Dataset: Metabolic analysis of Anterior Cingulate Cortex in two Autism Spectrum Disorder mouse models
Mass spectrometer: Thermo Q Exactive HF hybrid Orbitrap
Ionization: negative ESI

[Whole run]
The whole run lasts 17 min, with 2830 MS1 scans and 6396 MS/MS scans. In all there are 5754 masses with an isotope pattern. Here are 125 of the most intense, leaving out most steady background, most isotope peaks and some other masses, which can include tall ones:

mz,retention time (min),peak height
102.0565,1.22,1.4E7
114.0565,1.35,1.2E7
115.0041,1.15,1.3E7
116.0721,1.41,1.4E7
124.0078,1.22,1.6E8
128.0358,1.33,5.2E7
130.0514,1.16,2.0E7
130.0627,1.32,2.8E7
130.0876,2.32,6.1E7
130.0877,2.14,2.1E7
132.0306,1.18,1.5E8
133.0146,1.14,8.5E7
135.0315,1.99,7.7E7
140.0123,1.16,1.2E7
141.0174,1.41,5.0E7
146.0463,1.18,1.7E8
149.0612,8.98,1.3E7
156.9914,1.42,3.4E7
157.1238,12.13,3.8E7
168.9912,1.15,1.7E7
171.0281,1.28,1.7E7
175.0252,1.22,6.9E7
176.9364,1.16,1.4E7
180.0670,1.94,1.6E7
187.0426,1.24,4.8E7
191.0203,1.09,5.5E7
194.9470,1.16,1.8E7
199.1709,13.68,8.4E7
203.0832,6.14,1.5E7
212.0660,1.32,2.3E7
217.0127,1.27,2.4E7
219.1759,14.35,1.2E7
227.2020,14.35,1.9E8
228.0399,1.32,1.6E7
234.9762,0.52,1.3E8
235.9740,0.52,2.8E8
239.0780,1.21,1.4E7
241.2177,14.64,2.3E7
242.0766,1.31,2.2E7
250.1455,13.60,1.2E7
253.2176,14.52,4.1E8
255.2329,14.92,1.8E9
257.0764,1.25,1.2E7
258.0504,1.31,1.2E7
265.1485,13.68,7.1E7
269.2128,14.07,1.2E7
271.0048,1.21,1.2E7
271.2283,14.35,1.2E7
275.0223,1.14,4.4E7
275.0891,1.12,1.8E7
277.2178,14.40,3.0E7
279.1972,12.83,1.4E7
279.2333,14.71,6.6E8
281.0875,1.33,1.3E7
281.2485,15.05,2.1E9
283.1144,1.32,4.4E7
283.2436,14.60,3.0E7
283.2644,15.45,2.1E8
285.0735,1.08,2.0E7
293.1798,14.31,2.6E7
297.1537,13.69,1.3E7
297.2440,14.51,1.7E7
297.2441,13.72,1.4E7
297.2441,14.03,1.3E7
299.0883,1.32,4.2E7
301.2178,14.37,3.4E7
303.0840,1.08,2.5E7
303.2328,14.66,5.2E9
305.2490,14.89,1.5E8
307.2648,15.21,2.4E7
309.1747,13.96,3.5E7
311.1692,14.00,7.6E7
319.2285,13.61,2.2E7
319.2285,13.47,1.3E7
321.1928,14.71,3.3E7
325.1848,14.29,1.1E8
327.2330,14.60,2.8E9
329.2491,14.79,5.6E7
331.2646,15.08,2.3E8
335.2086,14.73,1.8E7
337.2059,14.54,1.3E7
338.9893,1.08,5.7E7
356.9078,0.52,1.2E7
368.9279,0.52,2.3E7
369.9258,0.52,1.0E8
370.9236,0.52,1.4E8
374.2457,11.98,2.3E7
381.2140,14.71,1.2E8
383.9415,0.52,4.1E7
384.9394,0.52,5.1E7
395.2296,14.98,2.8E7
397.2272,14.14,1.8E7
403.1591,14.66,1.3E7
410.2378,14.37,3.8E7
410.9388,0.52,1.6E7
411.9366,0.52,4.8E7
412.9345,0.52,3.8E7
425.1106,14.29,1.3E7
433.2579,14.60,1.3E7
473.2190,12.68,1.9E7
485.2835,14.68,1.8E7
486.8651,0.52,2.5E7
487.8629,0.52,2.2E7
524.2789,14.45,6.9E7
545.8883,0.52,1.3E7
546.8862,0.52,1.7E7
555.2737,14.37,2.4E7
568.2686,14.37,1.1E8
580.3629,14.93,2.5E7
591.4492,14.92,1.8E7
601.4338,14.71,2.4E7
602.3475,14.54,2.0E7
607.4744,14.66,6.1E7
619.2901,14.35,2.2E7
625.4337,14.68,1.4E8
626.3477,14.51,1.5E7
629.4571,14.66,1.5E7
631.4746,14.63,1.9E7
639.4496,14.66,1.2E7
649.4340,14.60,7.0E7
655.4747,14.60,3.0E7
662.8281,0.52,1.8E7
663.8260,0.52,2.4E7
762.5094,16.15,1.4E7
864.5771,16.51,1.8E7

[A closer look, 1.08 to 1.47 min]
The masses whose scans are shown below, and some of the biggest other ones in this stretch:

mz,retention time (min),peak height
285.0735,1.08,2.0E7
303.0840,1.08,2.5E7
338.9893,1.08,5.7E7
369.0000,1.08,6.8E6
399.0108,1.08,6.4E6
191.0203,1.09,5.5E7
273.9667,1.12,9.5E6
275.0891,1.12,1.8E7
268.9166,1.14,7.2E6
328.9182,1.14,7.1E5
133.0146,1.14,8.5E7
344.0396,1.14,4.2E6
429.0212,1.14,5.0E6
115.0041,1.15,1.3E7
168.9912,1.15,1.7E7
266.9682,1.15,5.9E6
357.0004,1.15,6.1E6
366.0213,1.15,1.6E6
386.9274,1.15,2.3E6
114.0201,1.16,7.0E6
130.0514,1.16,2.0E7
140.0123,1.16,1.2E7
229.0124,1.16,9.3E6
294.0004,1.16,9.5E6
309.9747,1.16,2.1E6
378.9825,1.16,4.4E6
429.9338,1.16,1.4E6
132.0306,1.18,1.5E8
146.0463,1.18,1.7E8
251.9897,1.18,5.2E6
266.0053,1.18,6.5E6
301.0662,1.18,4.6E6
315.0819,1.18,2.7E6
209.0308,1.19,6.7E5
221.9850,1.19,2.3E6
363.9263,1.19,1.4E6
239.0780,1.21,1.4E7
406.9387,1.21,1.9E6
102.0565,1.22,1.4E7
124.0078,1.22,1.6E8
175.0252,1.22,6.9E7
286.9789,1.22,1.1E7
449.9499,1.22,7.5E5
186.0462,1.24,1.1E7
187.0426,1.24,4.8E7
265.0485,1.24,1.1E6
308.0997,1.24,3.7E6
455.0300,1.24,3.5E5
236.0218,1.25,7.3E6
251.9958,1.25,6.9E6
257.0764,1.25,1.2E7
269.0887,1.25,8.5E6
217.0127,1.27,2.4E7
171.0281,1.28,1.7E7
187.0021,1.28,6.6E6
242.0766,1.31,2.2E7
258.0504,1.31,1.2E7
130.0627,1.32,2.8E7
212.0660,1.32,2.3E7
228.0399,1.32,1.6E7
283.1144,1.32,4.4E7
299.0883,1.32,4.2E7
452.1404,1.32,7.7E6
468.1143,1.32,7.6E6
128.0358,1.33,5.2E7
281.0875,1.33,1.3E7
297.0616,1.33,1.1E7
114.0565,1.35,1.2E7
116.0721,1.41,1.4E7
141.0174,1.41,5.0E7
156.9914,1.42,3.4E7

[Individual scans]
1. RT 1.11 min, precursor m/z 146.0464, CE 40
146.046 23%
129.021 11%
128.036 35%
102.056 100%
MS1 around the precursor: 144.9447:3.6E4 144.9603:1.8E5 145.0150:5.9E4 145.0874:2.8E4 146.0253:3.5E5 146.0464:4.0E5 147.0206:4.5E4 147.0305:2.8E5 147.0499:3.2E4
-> Likely glutamic acid, NC(CCC(=O)O)C(=O)O (C5H9NO4, [M-H]-). Estimated probability 0.89.
Fragment ions:
  146.046 C5H8NO4- (precursor)
  128.036 C5H6NO3- loss of H2O
  102.056 C4H8NO2- loss of CO2
Possible structures for C5H9NO4 [M-H]- (probability):
  glutamic acid, NC(CCC(=O)O)C(=O)O: 0.89
  not listed: 0.11

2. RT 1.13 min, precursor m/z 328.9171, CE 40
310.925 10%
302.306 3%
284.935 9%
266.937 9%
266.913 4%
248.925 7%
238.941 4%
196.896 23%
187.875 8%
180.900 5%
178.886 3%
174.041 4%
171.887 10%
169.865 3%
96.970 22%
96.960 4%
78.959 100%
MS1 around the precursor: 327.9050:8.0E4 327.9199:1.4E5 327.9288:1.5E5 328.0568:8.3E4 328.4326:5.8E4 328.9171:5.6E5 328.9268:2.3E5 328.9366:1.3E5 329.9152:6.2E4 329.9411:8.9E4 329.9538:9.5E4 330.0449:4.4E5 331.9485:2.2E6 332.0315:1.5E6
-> Likely inorganic or metal-containing ion. Estimated probability 0.80.

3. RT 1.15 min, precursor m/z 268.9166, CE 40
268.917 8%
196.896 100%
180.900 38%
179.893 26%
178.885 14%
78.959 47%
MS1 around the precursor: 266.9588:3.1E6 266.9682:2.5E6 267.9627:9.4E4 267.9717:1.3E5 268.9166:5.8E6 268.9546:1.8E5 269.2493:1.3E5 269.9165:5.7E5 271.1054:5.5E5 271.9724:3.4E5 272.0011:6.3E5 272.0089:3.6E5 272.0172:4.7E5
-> Likely inorganic or metal-containing ion. Estimated probability 0.80.

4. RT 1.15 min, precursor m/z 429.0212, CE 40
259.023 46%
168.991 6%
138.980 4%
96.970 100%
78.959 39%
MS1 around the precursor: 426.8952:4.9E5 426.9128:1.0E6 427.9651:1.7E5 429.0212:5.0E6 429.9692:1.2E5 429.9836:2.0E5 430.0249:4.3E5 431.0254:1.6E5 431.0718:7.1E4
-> Likely formula C9H20O15P2 ([M-H]-, ion C9H19O15P2-). Estimated probability 0.85.
Fragment ions:
  259.023 C6H12O9P-
  168.991 C3H6O6P-
  138.980 C2H4O5P-
  96.970 H2O4P-
  78.959 O3P-
Possible structures for C9H20O15P2 [M-H]- (probability):
  O=C(C(O)C(O)C(O)COP(=O)(O)O)C(O)C(O)C(O)COP(=O)(O)O (in silico): 0.23
  not listed: 0.77

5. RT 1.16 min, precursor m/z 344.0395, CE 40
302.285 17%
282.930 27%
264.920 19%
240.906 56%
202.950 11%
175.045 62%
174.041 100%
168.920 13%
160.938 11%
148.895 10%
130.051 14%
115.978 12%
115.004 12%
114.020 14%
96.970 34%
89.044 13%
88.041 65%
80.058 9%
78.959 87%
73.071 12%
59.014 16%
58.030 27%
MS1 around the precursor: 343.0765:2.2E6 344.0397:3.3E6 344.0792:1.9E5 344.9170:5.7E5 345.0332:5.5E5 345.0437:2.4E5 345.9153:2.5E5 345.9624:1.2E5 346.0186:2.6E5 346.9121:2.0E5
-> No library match. Formula candidates: C9H15NO11P-, score 0.79. Top candidate: [M-H]- of C9H16NO11P. Assuming C9H15NO11P-: assigned product ions: 174.041 C6H8NO5-, 130.051 C5H8NO3-, 115.004 C4H3O4-, 114.020 C4H4NO3-, 96.970 H2O4P-, 88.041 C3H6NO2-, 78.959 O3P-, 59.014 C2H3O2-, 58.030 C2H4NO-.

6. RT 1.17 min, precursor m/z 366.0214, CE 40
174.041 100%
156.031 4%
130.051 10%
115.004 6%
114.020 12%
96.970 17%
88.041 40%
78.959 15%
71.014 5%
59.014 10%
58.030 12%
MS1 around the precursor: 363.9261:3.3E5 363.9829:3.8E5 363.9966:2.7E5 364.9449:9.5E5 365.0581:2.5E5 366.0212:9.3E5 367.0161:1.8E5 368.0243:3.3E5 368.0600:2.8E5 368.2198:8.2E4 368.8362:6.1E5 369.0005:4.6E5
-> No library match. No confident formula.

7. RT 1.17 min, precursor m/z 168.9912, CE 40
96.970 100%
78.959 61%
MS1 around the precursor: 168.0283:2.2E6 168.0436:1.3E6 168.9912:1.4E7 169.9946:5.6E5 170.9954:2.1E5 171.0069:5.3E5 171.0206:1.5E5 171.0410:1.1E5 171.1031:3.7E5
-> [M-H]- of C3H7O6P; best candidate, uncertain: Glyceraldehyde 3-phosphate, O=CC(O)COP(=O)(O)O. Estimated probability 0.61.
Fragment ions:
  96.970 H2O4P- loss of C3H4O2
  78.959 O3P- loss of C3H6O3
Possible structures for C3H7O6P [M-H]- (probability):
  Glyceraldehyde 3-phosphate, O=CC(O)COP(=O)(O)O: 0.61
  not listed: 0.39

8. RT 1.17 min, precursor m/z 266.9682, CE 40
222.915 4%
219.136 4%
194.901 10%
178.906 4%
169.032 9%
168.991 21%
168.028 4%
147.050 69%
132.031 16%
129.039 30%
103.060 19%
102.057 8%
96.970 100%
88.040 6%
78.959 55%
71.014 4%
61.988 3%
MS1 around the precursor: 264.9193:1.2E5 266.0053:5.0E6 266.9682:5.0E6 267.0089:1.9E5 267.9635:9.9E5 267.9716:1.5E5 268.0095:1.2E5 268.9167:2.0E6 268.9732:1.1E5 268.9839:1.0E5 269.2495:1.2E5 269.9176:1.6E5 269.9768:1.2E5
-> Best ion formula, uncertain: C3H9O10P2-. Estimated probability 0.86.
Fragment ions:
  168.991 C3H6O6P- loss of H3PO4
  96.970 H2O4P-
  78.959 O3P-

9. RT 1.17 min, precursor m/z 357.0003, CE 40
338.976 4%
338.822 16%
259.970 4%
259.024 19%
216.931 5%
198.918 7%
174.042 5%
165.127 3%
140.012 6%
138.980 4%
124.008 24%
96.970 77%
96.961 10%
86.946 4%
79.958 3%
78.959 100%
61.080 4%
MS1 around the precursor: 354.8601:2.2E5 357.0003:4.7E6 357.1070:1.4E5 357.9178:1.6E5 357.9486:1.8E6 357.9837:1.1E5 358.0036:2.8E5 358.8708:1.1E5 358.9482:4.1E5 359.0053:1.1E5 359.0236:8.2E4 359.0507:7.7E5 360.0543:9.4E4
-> Likely inorganic or metal-containing ion. Estimated probability 0.80.

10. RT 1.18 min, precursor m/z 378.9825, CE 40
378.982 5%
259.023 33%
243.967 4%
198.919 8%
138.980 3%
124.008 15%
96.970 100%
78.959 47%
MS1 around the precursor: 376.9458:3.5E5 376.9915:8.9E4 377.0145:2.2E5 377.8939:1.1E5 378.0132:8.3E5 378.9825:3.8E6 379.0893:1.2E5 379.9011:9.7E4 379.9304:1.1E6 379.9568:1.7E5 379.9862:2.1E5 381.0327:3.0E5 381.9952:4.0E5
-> Likely inorganic or metal-containing ion. Estimated probability 0.80.

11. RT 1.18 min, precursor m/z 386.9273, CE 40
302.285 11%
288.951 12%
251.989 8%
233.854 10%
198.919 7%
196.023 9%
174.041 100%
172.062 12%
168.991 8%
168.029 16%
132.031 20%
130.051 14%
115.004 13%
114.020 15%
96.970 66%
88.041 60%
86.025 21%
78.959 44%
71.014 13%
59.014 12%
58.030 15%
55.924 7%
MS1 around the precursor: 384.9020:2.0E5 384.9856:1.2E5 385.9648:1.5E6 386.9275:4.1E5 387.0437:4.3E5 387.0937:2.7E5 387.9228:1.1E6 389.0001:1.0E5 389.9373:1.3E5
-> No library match. No confident formula. The spectrum may be mixed.

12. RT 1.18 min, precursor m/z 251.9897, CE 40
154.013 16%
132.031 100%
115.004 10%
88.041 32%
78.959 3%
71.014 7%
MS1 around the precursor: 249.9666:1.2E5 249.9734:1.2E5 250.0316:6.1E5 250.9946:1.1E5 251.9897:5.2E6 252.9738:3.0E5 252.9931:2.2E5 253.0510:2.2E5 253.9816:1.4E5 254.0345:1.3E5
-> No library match. No confident formula. Neutral losses: H3PO4 to 154.013.

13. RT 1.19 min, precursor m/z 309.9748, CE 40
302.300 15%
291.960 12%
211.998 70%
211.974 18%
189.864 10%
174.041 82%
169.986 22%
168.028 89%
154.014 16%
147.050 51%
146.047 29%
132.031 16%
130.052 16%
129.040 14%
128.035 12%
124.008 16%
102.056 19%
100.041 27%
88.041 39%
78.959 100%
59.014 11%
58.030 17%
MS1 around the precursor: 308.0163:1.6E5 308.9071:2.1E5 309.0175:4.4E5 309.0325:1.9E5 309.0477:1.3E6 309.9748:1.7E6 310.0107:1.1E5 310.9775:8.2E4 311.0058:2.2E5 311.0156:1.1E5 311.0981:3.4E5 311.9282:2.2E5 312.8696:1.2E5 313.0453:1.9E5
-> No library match. No confident formula. Neutral losses: H3PO4 to 211.998.

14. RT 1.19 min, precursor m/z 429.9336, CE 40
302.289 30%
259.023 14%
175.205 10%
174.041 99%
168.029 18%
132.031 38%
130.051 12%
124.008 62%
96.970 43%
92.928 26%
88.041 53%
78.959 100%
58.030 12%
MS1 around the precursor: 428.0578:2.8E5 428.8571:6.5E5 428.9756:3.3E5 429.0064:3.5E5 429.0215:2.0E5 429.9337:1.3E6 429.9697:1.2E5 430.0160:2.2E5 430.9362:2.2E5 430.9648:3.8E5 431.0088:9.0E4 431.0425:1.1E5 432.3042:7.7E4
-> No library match. No confident formula.

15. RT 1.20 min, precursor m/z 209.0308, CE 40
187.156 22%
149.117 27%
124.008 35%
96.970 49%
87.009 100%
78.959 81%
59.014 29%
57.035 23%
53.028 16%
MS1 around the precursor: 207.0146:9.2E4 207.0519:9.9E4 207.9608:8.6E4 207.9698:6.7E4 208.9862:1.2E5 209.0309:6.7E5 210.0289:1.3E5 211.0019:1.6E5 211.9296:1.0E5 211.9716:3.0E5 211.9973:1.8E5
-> Ion formula C6H9O8-; adduct and structure open. Some main peaks are unassigned, so the spectrum may be mixed.

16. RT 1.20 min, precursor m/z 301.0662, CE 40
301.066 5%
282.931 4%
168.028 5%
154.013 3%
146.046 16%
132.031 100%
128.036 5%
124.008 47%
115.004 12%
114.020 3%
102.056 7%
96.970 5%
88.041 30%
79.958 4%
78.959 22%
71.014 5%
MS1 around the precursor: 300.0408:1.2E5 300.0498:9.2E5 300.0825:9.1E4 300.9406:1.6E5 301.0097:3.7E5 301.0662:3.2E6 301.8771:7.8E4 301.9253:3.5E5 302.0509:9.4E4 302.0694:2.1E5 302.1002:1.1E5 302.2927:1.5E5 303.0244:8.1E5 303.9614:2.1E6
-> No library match. No confident formula.

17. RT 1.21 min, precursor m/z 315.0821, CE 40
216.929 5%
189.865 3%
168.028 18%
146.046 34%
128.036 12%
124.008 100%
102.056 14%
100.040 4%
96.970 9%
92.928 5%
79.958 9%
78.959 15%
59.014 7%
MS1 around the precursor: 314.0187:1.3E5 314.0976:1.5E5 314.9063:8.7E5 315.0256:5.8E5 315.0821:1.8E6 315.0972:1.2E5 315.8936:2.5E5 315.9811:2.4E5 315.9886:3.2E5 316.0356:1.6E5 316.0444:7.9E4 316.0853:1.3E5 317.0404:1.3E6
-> Comes out with scan 1, and the two masses fit one molecule, C5H9NO4, as [M-H]- there and [2M+Na-2H]- here. From this scan alone: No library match. No confident formula.

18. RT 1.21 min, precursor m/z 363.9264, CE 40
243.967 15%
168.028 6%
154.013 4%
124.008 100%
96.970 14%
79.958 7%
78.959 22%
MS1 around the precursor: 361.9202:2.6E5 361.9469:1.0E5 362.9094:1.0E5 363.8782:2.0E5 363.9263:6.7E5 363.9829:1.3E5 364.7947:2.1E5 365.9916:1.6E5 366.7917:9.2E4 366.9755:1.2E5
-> Likely inorganic or metal-containing ion. Estimated probability 0.80.

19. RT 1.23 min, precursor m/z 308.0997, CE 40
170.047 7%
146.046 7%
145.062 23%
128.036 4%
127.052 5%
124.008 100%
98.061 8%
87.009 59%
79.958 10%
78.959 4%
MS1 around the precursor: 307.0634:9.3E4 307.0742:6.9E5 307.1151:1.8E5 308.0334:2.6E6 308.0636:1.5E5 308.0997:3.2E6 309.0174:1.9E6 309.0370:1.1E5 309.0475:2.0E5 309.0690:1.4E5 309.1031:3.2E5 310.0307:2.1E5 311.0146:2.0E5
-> Ion formula C11H18NO9-; adduct and structure open. Some main peaks are unassigned, so the spectrum may be mixed.

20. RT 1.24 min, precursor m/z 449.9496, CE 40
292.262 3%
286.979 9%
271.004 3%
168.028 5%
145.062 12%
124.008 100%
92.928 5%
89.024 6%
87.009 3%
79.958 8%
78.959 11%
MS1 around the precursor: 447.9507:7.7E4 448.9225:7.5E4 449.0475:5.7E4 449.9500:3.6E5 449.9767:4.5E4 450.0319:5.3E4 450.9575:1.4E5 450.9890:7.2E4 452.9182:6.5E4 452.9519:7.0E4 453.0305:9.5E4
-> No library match. No confident formula.

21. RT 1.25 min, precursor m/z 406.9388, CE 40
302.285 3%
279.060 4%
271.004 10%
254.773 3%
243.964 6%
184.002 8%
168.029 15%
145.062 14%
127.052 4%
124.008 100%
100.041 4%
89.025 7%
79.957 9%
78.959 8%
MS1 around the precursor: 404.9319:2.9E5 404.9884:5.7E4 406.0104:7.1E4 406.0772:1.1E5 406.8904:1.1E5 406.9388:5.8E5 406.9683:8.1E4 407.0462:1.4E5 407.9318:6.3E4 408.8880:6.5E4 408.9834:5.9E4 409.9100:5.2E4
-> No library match. Formula candidates: C12H12BrN2O5S2-, score 0.11.

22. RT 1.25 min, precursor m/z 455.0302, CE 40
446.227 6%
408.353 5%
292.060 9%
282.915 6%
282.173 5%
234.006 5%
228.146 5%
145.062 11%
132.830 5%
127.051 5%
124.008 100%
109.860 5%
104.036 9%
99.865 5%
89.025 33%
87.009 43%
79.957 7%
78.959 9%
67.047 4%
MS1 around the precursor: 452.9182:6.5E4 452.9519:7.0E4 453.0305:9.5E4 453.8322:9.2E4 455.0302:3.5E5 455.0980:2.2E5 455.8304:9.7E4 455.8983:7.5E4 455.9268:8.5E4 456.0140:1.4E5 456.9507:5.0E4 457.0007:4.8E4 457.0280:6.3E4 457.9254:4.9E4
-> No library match. No confident formula.

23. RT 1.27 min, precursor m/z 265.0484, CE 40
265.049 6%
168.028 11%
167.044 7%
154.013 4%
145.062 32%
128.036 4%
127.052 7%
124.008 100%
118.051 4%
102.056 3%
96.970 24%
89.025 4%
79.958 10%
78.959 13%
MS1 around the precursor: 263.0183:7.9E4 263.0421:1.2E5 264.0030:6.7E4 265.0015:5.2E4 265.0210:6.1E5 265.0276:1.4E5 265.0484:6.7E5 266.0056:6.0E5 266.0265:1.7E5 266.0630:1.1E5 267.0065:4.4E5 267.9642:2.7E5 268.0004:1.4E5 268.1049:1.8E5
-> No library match. No confident formula. The spectrum may be mixed.

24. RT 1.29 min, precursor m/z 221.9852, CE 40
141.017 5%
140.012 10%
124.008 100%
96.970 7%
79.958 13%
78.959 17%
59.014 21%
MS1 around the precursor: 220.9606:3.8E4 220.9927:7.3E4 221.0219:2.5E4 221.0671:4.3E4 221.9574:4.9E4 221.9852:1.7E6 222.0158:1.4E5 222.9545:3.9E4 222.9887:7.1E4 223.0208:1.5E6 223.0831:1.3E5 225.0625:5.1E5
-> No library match. No confident formula. Neutral losses: H3PO4 to 124.008.

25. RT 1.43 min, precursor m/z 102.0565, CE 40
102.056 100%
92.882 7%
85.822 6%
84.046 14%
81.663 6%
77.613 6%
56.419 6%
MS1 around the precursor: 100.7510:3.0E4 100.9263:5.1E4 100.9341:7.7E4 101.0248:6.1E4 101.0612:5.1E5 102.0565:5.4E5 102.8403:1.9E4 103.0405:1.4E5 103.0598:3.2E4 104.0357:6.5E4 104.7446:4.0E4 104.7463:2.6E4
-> Ion formula C4H8NO2-; adduct and structure open. This scan alone may not settle the call.

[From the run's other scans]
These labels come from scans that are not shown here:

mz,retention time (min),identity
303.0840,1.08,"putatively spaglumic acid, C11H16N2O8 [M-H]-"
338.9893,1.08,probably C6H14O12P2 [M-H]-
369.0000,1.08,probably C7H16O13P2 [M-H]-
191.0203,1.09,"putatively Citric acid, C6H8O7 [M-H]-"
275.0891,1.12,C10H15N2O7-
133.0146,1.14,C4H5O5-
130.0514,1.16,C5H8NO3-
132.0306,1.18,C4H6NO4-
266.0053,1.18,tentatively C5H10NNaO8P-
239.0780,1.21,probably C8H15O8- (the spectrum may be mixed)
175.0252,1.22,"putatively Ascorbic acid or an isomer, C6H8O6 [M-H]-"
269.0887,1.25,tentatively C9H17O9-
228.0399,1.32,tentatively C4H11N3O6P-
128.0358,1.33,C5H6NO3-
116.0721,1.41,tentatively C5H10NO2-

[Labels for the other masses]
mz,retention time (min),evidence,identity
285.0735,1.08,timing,probably [M-H-H2O]- of the molecule that gives 303.0840 (putatively spaglumic acid)
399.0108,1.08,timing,probably [M+CH3COO]- of the molecule that gives 338.9893 (C6H14O12P2)
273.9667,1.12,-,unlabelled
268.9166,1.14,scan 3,probably an inorganic or metal-containing ion
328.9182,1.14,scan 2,probably an inorganic or metal-containing ion
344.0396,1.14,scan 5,unlabelled
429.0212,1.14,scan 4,probably C9H20O15P2 [M-H]-
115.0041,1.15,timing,probably [M-H-H2O]- of the molecule that gives 133.0146 (C4H6O5)
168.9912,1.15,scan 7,"tentatively Glyceraldehyde 3-phosphate, C3H7O6P [M-H]-"
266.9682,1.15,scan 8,tentatively C3H9O10P2-
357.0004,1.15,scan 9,probably an inorganic or metal-containing ion
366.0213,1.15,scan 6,unlabelled
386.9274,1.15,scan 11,unlabelled
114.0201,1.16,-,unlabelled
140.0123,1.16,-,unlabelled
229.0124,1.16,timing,probably [M+CH3COO]- of the molecule that gives 168.9912 (tentatively Glyceraldehyde 3-phosphate)
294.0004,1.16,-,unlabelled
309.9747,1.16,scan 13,unlabelled
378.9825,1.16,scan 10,probably an inorganic or metal-containing ion
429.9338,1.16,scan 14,unlabelled
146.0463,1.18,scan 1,"likely glutamic acid, C5H9NO4 [M-H]-"
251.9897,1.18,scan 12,unlabelled
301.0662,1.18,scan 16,unlabelled
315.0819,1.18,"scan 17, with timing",probably [2M+Na-2H]- of the molecule that gives 146.0463 (likely glutamic acid)
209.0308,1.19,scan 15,probably C6H9O8- (the spectrum may be mixed)
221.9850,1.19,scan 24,unlabelled
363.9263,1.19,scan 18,probably an inorganic or metal-containing ion
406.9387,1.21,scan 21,unlabelled
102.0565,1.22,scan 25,probably C4H8NO2-
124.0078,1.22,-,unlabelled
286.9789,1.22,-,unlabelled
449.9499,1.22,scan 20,unlabelled
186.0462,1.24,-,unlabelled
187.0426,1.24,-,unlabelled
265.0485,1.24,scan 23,unlabelled
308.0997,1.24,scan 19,probably C11H18NO9- (the spectrum may be mixed)
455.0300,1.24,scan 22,unlabelled
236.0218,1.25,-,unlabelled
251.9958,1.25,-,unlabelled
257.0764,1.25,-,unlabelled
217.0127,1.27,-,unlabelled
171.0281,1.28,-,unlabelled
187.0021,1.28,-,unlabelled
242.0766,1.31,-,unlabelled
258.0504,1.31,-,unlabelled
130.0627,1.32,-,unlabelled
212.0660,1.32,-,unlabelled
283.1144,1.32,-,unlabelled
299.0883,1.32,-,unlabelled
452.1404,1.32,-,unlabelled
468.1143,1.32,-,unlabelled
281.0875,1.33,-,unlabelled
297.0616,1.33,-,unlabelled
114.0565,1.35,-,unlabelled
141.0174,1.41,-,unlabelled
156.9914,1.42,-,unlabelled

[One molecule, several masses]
- At 1.08 min, 2 masses probably come from one molecule, putatively spaglumic acid (C11H16N2O8): 303.0840 [M-H]- and 285.0735 [M-H-H2O]-.
- At 1.08 min, 2 masses probably come from one molecule, C6H14O12P2: 338.9893 [M-H]- and 399.0108 [M+CH3COO]-.
- At 1.14 min, 2 masses probably come from one molecule, C4H6O5: 133.0146 [M-H]- and 115.0041 [M-H-H2O]-.
- At 1.15 min, 2 masses probably come from one molecule, tentatively Glyceraldehyde 3-phosphate (C3H7O6P): 168.9912 [M-H]- and 229.0124 [M+CH3COO]-.
- At 1.18 min, 2 masses probably come from one molecule, likely glutamic acid (C5H9NO4): 146.0463 [M-H]- and 315.0819 [2M+Na-2H]-.